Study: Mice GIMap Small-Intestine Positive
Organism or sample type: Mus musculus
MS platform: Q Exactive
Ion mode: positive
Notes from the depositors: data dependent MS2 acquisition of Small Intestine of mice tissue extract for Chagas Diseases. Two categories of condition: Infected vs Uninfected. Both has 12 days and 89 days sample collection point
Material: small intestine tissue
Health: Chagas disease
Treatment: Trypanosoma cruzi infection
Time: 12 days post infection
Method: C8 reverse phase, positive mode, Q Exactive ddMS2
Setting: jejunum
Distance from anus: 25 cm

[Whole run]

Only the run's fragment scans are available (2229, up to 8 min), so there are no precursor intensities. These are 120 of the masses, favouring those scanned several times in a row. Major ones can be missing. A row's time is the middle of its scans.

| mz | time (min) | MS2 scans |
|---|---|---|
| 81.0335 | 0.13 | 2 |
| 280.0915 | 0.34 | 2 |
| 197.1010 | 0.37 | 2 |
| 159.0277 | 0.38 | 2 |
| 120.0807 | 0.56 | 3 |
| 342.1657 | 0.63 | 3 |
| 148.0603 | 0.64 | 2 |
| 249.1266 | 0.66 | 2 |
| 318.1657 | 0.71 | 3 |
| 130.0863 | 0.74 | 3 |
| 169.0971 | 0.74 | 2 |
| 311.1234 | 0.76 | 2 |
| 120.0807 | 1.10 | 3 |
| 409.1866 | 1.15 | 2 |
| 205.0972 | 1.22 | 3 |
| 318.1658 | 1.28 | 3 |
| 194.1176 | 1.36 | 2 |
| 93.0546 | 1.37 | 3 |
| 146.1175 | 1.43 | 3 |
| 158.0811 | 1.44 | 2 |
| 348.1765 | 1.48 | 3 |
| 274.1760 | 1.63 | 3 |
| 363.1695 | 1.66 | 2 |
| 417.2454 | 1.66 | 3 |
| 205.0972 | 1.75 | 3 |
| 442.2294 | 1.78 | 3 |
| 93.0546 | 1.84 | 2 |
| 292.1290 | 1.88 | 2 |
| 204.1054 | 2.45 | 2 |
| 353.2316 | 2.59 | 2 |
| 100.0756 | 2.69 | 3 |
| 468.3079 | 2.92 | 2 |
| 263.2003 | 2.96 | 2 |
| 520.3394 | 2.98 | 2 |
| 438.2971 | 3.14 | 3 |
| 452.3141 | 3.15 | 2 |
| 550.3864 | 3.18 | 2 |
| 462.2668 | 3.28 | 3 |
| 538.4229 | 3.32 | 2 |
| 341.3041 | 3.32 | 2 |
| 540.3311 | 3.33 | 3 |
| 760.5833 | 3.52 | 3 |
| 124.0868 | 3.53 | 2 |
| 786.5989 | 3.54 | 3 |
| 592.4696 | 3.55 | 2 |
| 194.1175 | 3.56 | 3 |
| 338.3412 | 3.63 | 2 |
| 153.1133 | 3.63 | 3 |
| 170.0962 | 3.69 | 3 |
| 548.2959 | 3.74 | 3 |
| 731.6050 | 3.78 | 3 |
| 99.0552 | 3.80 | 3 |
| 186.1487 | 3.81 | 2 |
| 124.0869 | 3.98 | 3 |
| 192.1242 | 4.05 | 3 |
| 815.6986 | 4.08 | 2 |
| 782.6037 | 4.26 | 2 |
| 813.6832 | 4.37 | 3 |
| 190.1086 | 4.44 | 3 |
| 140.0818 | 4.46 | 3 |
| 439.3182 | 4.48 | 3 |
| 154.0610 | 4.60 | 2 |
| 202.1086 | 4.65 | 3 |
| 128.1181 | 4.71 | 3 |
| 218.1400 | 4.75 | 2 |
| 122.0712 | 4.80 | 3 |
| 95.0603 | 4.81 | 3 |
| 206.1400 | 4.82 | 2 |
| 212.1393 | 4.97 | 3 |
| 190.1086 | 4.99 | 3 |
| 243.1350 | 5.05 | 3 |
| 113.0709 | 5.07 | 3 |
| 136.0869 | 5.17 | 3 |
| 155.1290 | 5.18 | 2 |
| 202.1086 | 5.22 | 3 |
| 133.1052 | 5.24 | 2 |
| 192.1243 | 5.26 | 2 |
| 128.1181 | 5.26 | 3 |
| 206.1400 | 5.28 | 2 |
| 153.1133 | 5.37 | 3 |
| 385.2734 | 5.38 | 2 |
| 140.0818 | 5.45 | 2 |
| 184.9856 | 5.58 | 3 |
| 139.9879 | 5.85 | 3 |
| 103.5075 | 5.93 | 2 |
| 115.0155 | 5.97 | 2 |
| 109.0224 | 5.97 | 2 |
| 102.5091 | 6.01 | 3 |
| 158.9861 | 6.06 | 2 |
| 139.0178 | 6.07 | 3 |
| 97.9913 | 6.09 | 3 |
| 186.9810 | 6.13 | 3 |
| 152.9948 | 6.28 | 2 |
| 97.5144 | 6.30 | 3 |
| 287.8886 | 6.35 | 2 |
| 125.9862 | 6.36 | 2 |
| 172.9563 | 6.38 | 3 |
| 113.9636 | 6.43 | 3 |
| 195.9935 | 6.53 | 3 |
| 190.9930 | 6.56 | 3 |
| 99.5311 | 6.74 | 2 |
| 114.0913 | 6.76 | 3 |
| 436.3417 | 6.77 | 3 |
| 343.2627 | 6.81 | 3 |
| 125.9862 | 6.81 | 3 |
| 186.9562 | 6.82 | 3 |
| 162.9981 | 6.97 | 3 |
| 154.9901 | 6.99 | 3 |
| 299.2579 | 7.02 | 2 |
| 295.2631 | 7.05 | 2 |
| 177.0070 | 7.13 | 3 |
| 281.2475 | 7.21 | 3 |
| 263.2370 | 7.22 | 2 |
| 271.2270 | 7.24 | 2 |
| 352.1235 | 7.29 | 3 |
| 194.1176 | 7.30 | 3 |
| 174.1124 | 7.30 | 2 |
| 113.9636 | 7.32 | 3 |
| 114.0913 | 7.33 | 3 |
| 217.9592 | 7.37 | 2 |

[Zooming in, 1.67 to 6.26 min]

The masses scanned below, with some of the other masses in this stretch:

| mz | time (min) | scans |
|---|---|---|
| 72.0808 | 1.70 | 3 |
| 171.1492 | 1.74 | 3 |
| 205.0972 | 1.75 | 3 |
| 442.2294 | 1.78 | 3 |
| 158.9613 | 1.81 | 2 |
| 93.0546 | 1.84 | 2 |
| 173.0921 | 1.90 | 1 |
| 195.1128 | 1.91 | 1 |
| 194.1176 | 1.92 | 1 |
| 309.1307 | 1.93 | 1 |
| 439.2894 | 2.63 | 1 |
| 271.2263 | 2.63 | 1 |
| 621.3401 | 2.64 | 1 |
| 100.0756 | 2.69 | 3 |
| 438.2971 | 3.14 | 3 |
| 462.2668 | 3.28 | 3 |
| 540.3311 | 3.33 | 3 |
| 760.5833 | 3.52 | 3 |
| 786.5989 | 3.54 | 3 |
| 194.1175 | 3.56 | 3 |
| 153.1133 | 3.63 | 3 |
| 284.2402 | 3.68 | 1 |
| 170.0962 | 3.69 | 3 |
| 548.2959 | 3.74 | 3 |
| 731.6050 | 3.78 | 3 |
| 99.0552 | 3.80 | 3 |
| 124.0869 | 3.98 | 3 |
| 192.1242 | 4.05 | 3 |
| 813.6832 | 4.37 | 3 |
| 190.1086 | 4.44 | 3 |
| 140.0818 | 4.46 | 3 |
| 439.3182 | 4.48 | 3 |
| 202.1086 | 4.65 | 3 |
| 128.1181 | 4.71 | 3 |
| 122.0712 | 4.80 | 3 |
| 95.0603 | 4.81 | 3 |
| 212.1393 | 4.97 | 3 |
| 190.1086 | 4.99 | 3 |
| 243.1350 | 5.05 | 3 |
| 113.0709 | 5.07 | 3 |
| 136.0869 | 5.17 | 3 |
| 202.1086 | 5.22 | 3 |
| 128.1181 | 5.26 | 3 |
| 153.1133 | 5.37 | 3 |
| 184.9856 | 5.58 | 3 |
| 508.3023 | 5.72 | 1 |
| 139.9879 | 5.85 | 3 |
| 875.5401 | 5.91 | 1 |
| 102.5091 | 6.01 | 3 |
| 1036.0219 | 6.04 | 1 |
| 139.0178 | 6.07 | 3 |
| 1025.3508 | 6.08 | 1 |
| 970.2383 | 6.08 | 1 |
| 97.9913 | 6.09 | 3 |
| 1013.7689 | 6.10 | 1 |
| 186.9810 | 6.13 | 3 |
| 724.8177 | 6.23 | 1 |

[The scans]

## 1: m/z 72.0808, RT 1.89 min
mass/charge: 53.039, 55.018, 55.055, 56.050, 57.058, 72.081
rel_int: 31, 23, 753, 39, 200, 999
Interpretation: Composition C4H10N+; not identified further. Possibly formed in the source. Confidence 1.00.
Peaks:
72.081 C4H10N+ (precursor)
56.050 C3H6N+ loss of CH4
55.055 C4H7+ loss of NH3

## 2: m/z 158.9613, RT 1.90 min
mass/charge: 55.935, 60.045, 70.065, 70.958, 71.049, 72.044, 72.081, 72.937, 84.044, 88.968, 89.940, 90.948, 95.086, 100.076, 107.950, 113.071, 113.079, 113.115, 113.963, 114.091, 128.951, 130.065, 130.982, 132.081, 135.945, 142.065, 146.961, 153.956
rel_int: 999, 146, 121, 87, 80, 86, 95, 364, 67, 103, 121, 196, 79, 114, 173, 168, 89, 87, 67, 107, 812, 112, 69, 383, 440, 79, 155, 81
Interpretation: Reads as salt cluster ion. Confidence 0.97.

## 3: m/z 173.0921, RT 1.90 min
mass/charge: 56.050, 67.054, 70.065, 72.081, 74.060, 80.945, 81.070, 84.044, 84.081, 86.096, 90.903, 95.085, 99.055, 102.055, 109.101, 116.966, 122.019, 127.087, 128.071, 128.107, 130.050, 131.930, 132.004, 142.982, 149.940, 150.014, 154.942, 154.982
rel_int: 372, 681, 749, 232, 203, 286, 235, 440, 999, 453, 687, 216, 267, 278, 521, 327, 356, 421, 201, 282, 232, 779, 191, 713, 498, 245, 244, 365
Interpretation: Ion formula probably C7H13N2O3+. This scan alone may not settle the call. Confidence 0.82.
Peaks:
130.050 C5H8NO3+ loss of C2H5N
128.071 C6H10NO2+ loss of CH3NO
127.087 C6H11N2O+ loss of CH2O2
102.055 C4H8NO2+ loss of C3H5NO
99.055 C4H7N2O+ loss of C3H6O2
86.096 C5H12N+ loss of C2HNO3
84.081 C5H10N+ loss of C2H3NO3
84.044 C4H6NO+ loss of C3H7NO2
81.070 C6H9+ loss of CH4N2O3
74.060 C3H8NO+ loss of C4H5NO2
72.081 C4H10N+
70.065 C4H8N+
67.054 C5H7+
56.050 C3H6N+

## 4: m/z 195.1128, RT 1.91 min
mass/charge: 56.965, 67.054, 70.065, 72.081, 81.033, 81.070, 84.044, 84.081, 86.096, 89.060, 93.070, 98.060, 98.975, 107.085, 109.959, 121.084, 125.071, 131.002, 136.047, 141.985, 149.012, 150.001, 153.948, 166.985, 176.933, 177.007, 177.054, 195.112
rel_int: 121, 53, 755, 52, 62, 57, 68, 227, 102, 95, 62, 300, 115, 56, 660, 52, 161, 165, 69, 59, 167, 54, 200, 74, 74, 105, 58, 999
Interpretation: Ion formula probably C10H15N2O2+. Confidence 0.86.
Peaks:
195.112 C10H15N2O2+ (precursor)
125.071 C6H9N2O+ loss of C4H6O
107.085 C8H11+ loss of C2H4N2O2
98.060 C5H8NO+ loss of C5H7NO
93.070 C7H9+
86.096 C5H12N+
84.081 C5H10N+
84.044 C4H6NO+
81.070 C6H9+
81.033 C5H5O+
72.081 C4H10N+
70.065 C4H8N+
67.054 C5H7+
Structure candidates for C10H14N2O2 [M+H]+, most likely first:
0.16 O=C1C2CCCN2C(=O)C2CCCN12
0.84 something else

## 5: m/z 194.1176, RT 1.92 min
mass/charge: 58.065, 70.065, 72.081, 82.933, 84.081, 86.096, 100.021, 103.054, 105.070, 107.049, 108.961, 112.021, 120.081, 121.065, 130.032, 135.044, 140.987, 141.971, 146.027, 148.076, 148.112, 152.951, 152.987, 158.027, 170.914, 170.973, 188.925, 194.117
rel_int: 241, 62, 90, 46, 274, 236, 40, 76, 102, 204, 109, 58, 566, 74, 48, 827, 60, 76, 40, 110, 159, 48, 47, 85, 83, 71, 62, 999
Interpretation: Ion C11H16NO2+, likely [M+H]+ of C11H15NO2; structure open. Confidence 0.82.
Peaks:
194.117 C11H16NO2+ (precursor)
148.112 C10H14N+ loss of CH2O2
148.076 C9H10NO+ loss of C2H6O
135.044 C8H7O2+ loss of C3H9N
121.065 C8H9O+ loss of C3H7NO
120.081 C8H10N+ loss of C3H6O2
107.049 C7H7O+ loss of C4H9NO
105.070 C8H9+ loss of C3H7NO2
103.054 C8H7+ loss of C3H9NO2
86.096 C5H12N+
84.081 C5H10N+
72.081 C4H10N+
70.065 C4H8N+
58.065 C3H8N+

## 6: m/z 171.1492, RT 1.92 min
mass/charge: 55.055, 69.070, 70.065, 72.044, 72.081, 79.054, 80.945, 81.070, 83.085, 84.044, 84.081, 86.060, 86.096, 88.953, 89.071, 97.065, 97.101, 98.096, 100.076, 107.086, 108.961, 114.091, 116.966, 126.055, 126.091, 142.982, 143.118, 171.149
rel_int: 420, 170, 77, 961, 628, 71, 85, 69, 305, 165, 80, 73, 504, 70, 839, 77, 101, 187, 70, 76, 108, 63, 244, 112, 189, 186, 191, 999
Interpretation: Ion C9H19N2O+, likely [M+H]+ of C9H18N2O; structure open. Confidence 0.89.
Peaks:
171.149 C9H19N2O+ (precursor)
143.118 C7H15N2O+ loss of C2H4
126.091 C7H12NO+ loss of C2H7N
114.091 C6H12NO+ loss of C3H7N
107.086 C8H11+
100.076 C5H10NO+ loss of C4H9N
98.096 C6H12N+ loss of C3H7NO
97.101 C7H13+ loss of C2H6N2O
97.065 C6H9O+ loss of C3H10N2
89.071 C3H9N2O+ loss of C6H10
86.096 C5H12N+ loss of C4H7NO
86.060 C4H8NO+ loss of C5H11N
84.081 C5H10N+ loss of C4H9NO
84.044 C4H6NO+ loss of C5H13N
83.085 C6H11+ loss of C3H8N2O
81.070 C6H9+ loss of C3H10N2O
79.054 C6H7+
72.081 C4H10N+ loss of C5H9NO
72.044 C3H6NO+ loss of C6H13N
70.065 C4H8N+
69.070 C5H9+
55.055 C4H7+
Structure candidates for C9H18N2O [M+H]+, most likely first:
0.15 3-Cyclohexyl-1,1-dimethylurea, CN(C)C(=O)NC1CCCCC1
0.04 [(E)-hex-2-enyl] N,N-dimethylcarbamimidate, CCCC=CCOC(=N)N(C)C
0.81 something else

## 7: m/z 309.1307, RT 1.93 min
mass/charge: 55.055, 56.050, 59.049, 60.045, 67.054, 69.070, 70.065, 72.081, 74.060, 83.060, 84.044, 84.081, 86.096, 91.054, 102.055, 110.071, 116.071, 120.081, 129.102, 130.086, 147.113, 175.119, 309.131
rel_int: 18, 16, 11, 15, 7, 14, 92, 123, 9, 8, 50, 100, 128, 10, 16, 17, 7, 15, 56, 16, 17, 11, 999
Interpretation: Low-mass fragments fit 147.113 C6H15N2O2+, 130.086 C6H12NO2+, 129.102 C6H13N2O+, 120.081 C8H10N+, 116.071 C5H10NO2+, 110.071 C5H8N3+, 102.055 C4H8NO2+, 91.054 C7H7+, 86.096 C5H12N+, 84.081 C5H10N+, 84.044 C4H6NO+, 83.060 C4H7N2+, 74.060 C3H8NO+, 72.081 C4H10N+, 70.065 C4H8N+, 69.070 C5H9+, 67.054 C5H7+, 60.045 C2H6NO+, 59.049 C3H7O+, 56.050 C3H6N+, 55.055 C4H7+. Formula candidates: C12H17N6O4+ 0.42. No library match.

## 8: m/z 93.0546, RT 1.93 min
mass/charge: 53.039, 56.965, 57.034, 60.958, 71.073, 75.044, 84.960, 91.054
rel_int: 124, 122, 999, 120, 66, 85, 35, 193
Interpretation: [M+H]+ of C3H8O3, probably Glycerol, OCC(O)CO. Confidence 0.76. Class: Organooxygen compounds.
Peaks:
75.044 C3H7O2+ loss of H2O
57.034 C3H5O+ loss of 2 H2O
Structure candidates for C3H8O3 [M+H]+, most likely first:
0.76 Glycerol, OCC(O)CO
0.24 something else

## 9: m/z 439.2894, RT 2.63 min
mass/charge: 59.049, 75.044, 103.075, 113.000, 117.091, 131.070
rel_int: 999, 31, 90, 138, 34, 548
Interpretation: Ion C21H43O9+, likely [M+H]+ of C21H42O9; structure open. Confidence 0.83. Class: Organooxygen compounds.
Peaks:
131.070 C6H11O3+
103.075 C5H11O2+
59.049 C3H7O+
Structure candidates for C21H42O9 [M+H]+, most likely first:
0.18 CC(O)COC(C)COC(C)COC(C)COC(C)COC(C)COC(C)C(=O)O (in silico)
0.09 CC(O)COC(C)COC(C)COC(C)COC(C)COC(C)COCCC(=O)O
0.73 something else

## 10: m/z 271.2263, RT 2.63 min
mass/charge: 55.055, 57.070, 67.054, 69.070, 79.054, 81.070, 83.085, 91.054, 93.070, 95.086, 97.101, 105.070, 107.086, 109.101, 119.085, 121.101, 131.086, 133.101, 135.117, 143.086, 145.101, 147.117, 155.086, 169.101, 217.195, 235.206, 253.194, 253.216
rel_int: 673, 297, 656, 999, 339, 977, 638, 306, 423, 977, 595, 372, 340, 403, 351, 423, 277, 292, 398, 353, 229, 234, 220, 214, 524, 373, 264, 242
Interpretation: Composition C16H31O3+; not identified further. Confidence 1.00. Class: Fatty Acyls.
Peaks:
253.216 C16H29O2+ loss of H2O
235.206 C16H27O+ loss of 2 H2O
217.195 C16H25+ loss of 3 H2O
147.117 C11H15+
145.101 C11H13+
135.117 C10H15+
133.101 C10H13+
131.086 C10H11+
121.101 C9H13+
119.085 C9H11+
109.101 C8H13+
107.086 C8H11+
105.070 C8H9+
97.101 C7H13+
95.086 C7H11+
93.070 C7H9+
91.054 C7H7+
83.085 C6H11+
81.070 C6H9+
79.054 C6H7+
69.070 C5H9+
67.054 C5H7+
57.070 C4H9+
55.055 C4H7+

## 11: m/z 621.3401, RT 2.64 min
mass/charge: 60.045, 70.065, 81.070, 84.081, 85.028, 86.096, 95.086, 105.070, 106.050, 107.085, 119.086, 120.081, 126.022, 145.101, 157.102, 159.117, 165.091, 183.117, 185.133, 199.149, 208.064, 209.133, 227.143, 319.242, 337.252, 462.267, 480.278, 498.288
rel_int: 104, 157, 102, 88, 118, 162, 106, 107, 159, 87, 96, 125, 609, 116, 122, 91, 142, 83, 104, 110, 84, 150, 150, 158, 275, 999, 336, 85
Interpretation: Low-mass fragments fit 165.091 C10H13O2+, 159.117 C12H15+, 157.102 C12H13+, 145.101 C11H13+, 120.081 C8H10N+, 119.086 C9H11+, 107.085 C8H11+, 106.050 C3H8NO3+, 105.070 C8H9+, 95.086 C7H11+, 86.096 C5H12N+, 85.028 C4H5O2+, 84.081 C5H10N+, 81.070 C6H9+, 70.065 C4H8N+, 60.045 C2H6NO+. No formula scored well. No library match.

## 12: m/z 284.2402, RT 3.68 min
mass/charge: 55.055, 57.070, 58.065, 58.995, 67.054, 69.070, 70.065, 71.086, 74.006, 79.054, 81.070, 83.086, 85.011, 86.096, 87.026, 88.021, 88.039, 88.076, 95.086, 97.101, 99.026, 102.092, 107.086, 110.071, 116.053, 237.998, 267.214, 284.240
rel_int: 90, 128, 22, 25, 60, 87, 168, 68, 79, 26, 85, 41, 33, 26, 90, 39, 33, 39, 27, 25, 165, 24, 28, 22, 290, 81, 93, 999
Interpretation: Neutral losses: NH3 to 267.214. Formula candidates: C17H34NS+ 0.90. If right, neutral C17H33NS, [M+H]+. Under C17H34NS+: fragment formulas: 267.214 C17H31S+, 116.053 C5H10NS+, 107.086 C8H11+, 99.026 C5H7S+, 97.101 C7H13+, 95.086 C7H11+, 88.021 C3H6NS+, 87.026 C4H7S+, 86.096 C5H12N+, 85.011 C4H5S+, 83.086 C6H11+, 81.070 C6H9+, 79.054 C6H7+, 74.006 C2H4NS+, 71.086 C5H11+, 70.065 C4H8N+, 69.070 C5H9+, 67.054 C5H7+, 58.995 C2H3S+, 58.065 C3H8N+, 57.070 C4H9+, 55.055 C4H7+. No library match.

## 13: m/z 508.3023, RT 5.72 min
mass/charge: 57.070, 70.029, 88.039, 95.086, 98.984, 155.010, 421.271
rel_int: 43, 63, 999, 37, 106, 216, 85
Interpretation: Ion formula probably C24H47NO8P+. Confidence 0.81. Class: Glycerophospholipids.
Peaks:
421.271 C21H42O6P+ loss of C3H5NO2
155.010 C3H8O5P+
98.984 H4O4P+
88.039 C3H6NO2+
70.029 C3H4NO+
57.070 C4H9+

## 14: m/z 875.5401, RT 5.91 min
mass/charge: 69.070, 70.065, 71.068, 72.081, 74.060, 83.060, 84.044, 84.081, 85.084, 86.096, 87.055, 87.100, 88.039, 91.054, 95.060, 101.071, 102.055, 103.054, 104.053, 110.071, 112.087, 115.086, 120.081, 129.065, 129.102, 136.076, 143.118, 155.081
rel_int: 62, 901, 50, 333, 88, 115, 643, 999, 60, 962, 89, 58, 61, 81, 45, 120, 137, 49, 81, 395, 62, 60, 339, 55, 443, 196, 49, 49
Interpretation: Low-mass fragments fit 136.076 C8H10NO+, 129.102 C6H13N2O+, 129.065 C5H9N2O2+, 120.081 C8H10N+, 115.086 C5H11N2O+, 112.087 C5H10N3+, 110.071 C5H8N3+, 102.055 C4H8NO2+, 101.071 C4H9N2O+, 91.054 C7H7+, 88.039 C3H6NO2+, 87.055 C3H7N2O+, 86.096 C5H12N+, 84.081 C5H10N+, 84.044 C4H6NO+, 83.060 C4H7N2+, 74.060 C3H8NO+, 72.081 C4H10N+, 70.065 C4H8N+, 69.070 C5H9+. No formula scored well. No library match.

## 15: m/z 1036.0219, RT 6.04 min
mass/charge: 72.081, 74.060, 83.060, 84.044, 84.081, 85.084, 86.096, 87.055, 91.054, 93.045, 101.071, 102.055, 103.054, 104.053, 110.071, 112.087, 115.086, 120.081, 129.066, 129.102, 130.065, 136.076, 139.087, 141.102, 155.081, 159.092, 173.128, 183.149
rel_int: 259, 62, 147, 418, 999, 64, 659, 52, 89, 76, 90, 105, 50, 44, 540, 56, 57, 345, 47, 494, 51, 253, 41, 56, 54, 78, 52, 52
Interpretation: Low-mass fragments fit 173.128 C8H17N2O2+, 159.092 C10H11N2+, 155.081 C7H11N2O2+, 141.102 C7H13N2O+, 136.076 C8H10NO+, 130.065 C9H8N+, 129.102 C6H13N2O+, 120.081 C8H10N+, 115.086 C5H11N2O+, 112.087 C5H10N3+, 110.071 C5H8N3+, 102.055 C4H8NO2+, 101.071 C4H9N2O+, 93.045 C5H5N2+, 91.054 C7H7+, 87.055 C3H7N2O+, 86.096 C5H12N+, 84.081 C5H10N+, 84.044 C4H6NO+, 83.060 C4H7N2+, 74.060 C3H8NO+, 72.081 C4H10N+. No formula scored well. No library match.

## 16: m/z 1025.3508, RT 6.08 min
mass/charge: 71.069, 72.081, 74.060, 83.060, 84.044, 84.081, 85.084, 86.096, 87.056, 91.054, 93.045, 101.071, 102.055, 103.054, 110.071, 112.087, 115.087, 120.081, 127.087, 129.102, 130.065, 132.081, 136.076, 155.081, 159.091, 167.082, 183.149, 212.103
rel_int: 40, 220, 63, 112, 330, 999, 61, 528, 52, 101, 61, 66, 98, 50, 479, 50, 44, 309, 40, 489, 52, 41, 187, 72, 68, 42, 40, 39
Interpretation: Low-mass fragments fit 159.091 C10H11N2+, 155.081 C7H11N2O2+, 136.076 C8H10NO+, 130.065 C9H8N+, 129.102 C6H13N2O+, 120.081 C8H10N+, 112.087 C5H10N3+, 110.071 C5H8N3+, 102.055 C4H8NO2+, 101.071 C4H9N2O+, 93.045 C5H5N2+, 91.054 C7H7+, 87.056 C3H7N2O+, 86.096 C5H12N+, 84.081 C5H10N+, 84.044 C4H6NO+, 83.060 C4H7N2+, 74.060 C3H8NO+, 72.081 C4H10N+. No formula scored well. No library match.

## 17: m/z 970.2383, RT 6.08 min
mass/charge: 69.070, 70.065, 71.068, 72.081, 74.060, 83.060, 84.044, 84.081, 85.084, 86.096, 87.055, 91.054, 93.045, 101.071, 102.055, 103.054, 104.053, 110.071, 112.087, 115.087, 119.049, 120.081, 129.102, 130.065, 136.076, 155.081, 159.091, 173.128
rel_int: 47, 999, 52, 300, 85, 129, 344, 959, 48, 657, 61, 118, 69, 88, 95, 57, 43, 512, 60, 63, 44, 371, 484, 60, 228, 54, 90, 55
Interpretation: Low-mass fragments fit 173.128 C8H17N2O2+, 159.091 C10H11N2+, 155.081 C7H11N2O2+, 136.076 C8H10NO+, 130.065 C9H8N+, 129.102 C6H13N2O+, 120.081 C8H10N+, 115.087 C5H11N2O+, 112.087 C5H10N3+, 110.071 C5H8N3+, 103.054 C8H7+, 102.055 C4H8NO2+, 101.071 C4H9N2O+, 93.045 C5H5N2+, 91.054 C7H7+, 87.055 C3H7N2O+, 86.096 C5H12N+, 84.081 C5H10N+, 84.044 C4H6NO+, 83.060 C4H7N2+, 74.060 C3H8NO+, 72.081 C4H10N+, 70.065 C4H8N+. No formula scored well. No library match.

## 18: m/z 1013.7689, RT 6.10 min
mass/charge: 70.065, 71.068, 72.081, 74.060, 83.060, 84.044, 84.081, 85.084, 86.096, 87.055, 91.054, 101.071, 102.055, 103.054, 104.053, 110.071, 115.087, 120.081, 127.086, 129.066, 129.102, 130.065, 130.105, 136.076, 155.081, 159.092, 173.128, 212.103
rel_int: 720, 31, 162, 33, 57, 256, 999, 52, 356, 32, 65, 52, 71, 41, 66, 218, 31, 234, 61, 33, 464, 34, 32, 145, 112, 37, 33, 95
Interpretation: Low-mass fragments fit 155.081 C7H11N2O2+, 136.076 C8H10NO+, 129.102 C6H13N2O+, 127.086 C6H11N2O+, 120.081 C8H10N+, 110.071 C5H8N3+, 102.055 C4H8NO2+, 101.071 C4H9N2O+, 91.054 C7H7+, 86.096 C5H12N+, 84.081 C5H10N+, 84.044 C4H6NO+, 83.060 C4H7N2+, 72.081 C4H10N+, 70.065 C4H8N+. No formula scored well. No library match.

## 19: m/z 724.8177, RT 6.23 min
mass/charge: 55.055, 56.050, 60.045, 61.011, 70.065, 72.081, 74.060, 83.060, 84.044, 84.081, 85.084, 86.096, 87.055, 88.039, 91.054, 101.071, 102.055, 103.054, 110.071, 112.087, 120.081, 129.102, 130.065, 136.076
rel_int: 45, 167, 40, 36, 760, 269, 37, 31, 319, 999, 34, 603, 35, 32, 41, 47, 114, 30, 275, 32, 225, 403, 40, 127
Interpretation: Low-mass fragments fit 136.076 C8H10NO+, 129.102 C6H13N2O+, 120.081 C8H10N+, 110.071 C5H8N3+, 102.055 C4H8NO2+, 86.096 C5H12N+, 84.081 C5H10N+, 84.044 C4H6NO+, 72.081 C4H10N+, 70.065 C4H8N+, 56.050 C3H6N+. No formula scored well. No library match.

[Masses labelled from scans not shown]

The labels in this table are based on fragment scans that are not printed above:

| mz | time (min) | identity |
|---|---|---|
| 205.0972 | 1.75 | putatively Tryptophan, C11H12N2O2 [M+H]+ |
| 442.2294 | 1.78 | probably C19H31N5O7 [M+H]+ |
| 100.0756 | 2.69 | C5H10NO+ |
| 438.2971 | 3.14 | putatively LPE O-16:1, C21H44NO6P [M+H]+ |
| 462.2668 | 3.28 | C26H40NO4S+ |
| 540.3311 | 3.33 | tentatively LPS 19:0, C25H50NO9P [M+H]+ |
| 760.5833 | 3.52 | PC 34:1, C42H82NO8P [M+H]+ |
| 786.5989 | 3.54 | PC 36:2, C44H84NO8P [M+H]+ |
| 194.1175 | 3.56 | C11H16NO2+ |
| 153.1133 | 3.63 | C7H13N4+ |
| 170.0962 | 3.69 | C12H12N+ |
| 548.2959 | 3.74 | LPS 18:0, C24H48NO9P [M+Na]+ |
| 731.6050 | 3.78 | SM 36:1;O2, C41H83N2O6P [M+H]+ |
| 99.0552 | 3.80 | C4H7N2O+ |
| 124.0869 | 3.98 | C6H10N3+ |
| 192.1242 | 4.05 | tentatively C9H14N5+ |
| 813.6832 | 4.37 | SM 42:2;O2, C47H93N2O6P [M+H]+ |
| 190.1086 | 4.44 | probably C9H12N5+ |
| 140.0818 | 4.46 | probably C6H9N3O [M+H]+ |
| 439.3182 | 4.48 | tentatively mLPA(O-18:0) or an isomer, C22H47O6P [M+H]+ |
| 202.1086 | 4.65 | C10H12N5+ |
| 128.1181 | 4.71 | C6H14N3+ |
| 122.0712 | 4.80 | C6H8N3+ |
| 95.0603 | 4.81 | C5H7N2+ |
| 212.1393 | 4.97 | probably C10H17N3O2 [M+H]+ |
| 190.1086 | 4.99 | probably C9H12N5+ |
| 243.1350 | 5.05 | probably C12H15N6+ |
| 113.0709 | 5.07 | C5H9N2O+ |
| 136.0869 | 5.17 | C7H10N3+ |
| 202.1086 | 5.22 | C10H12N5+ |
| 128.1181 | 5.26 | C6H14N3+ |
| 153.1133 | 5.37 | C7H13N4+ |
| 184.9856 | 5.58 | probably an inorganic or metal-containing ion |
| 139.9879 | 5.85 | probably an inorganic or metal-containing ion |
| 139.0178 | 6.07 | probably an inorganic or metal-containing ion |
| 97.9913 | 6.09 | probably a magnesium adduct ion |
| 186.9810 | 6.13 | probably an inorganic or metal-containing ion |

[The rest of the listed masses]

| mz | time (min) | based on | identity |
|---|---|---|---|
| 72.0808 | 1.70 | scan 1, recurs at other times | C4H10N+ (perhaps background, or a peak's tail) |
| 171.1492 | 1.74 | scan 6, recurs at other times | probably C9H18N2O [M+H]+ (perhaps background, or a peak's tail) |
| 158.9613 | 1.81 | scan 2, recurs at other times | probably a salt cluster ion (perhaps background, or a peak's tail) |
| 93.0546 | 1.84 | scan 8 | likely Glycerol, C3H8O3 [M+H]+ |
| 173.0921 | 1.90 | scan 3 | tentatively C7H13N2O3+ |
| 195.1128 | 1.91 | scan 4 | tentatively C10H15N2O2+ |
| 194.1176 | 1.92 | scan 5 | probably C11H15NO2 [M+H]+ |
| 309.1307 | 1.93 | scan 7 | unknown |
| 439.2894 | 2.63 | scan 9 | probably C21H42O9 [M+H]+ |
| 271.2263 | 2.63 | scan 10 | C16H31O3+ |
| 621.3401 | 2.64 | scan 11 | unknown |
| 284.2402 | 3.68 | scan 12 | unknown |
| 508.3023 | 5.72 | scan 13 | tentatively C24H47NO8P+ |
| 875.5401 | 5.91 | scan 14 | unknown |
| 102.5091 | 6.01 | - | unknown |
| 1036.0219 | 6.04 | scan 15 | unknown |
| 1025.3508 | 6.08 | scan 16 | unknown |
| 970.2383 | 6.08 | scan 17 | unknown |
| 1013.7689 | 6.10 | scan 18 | unknown |
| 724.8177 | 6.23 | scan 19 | unknown |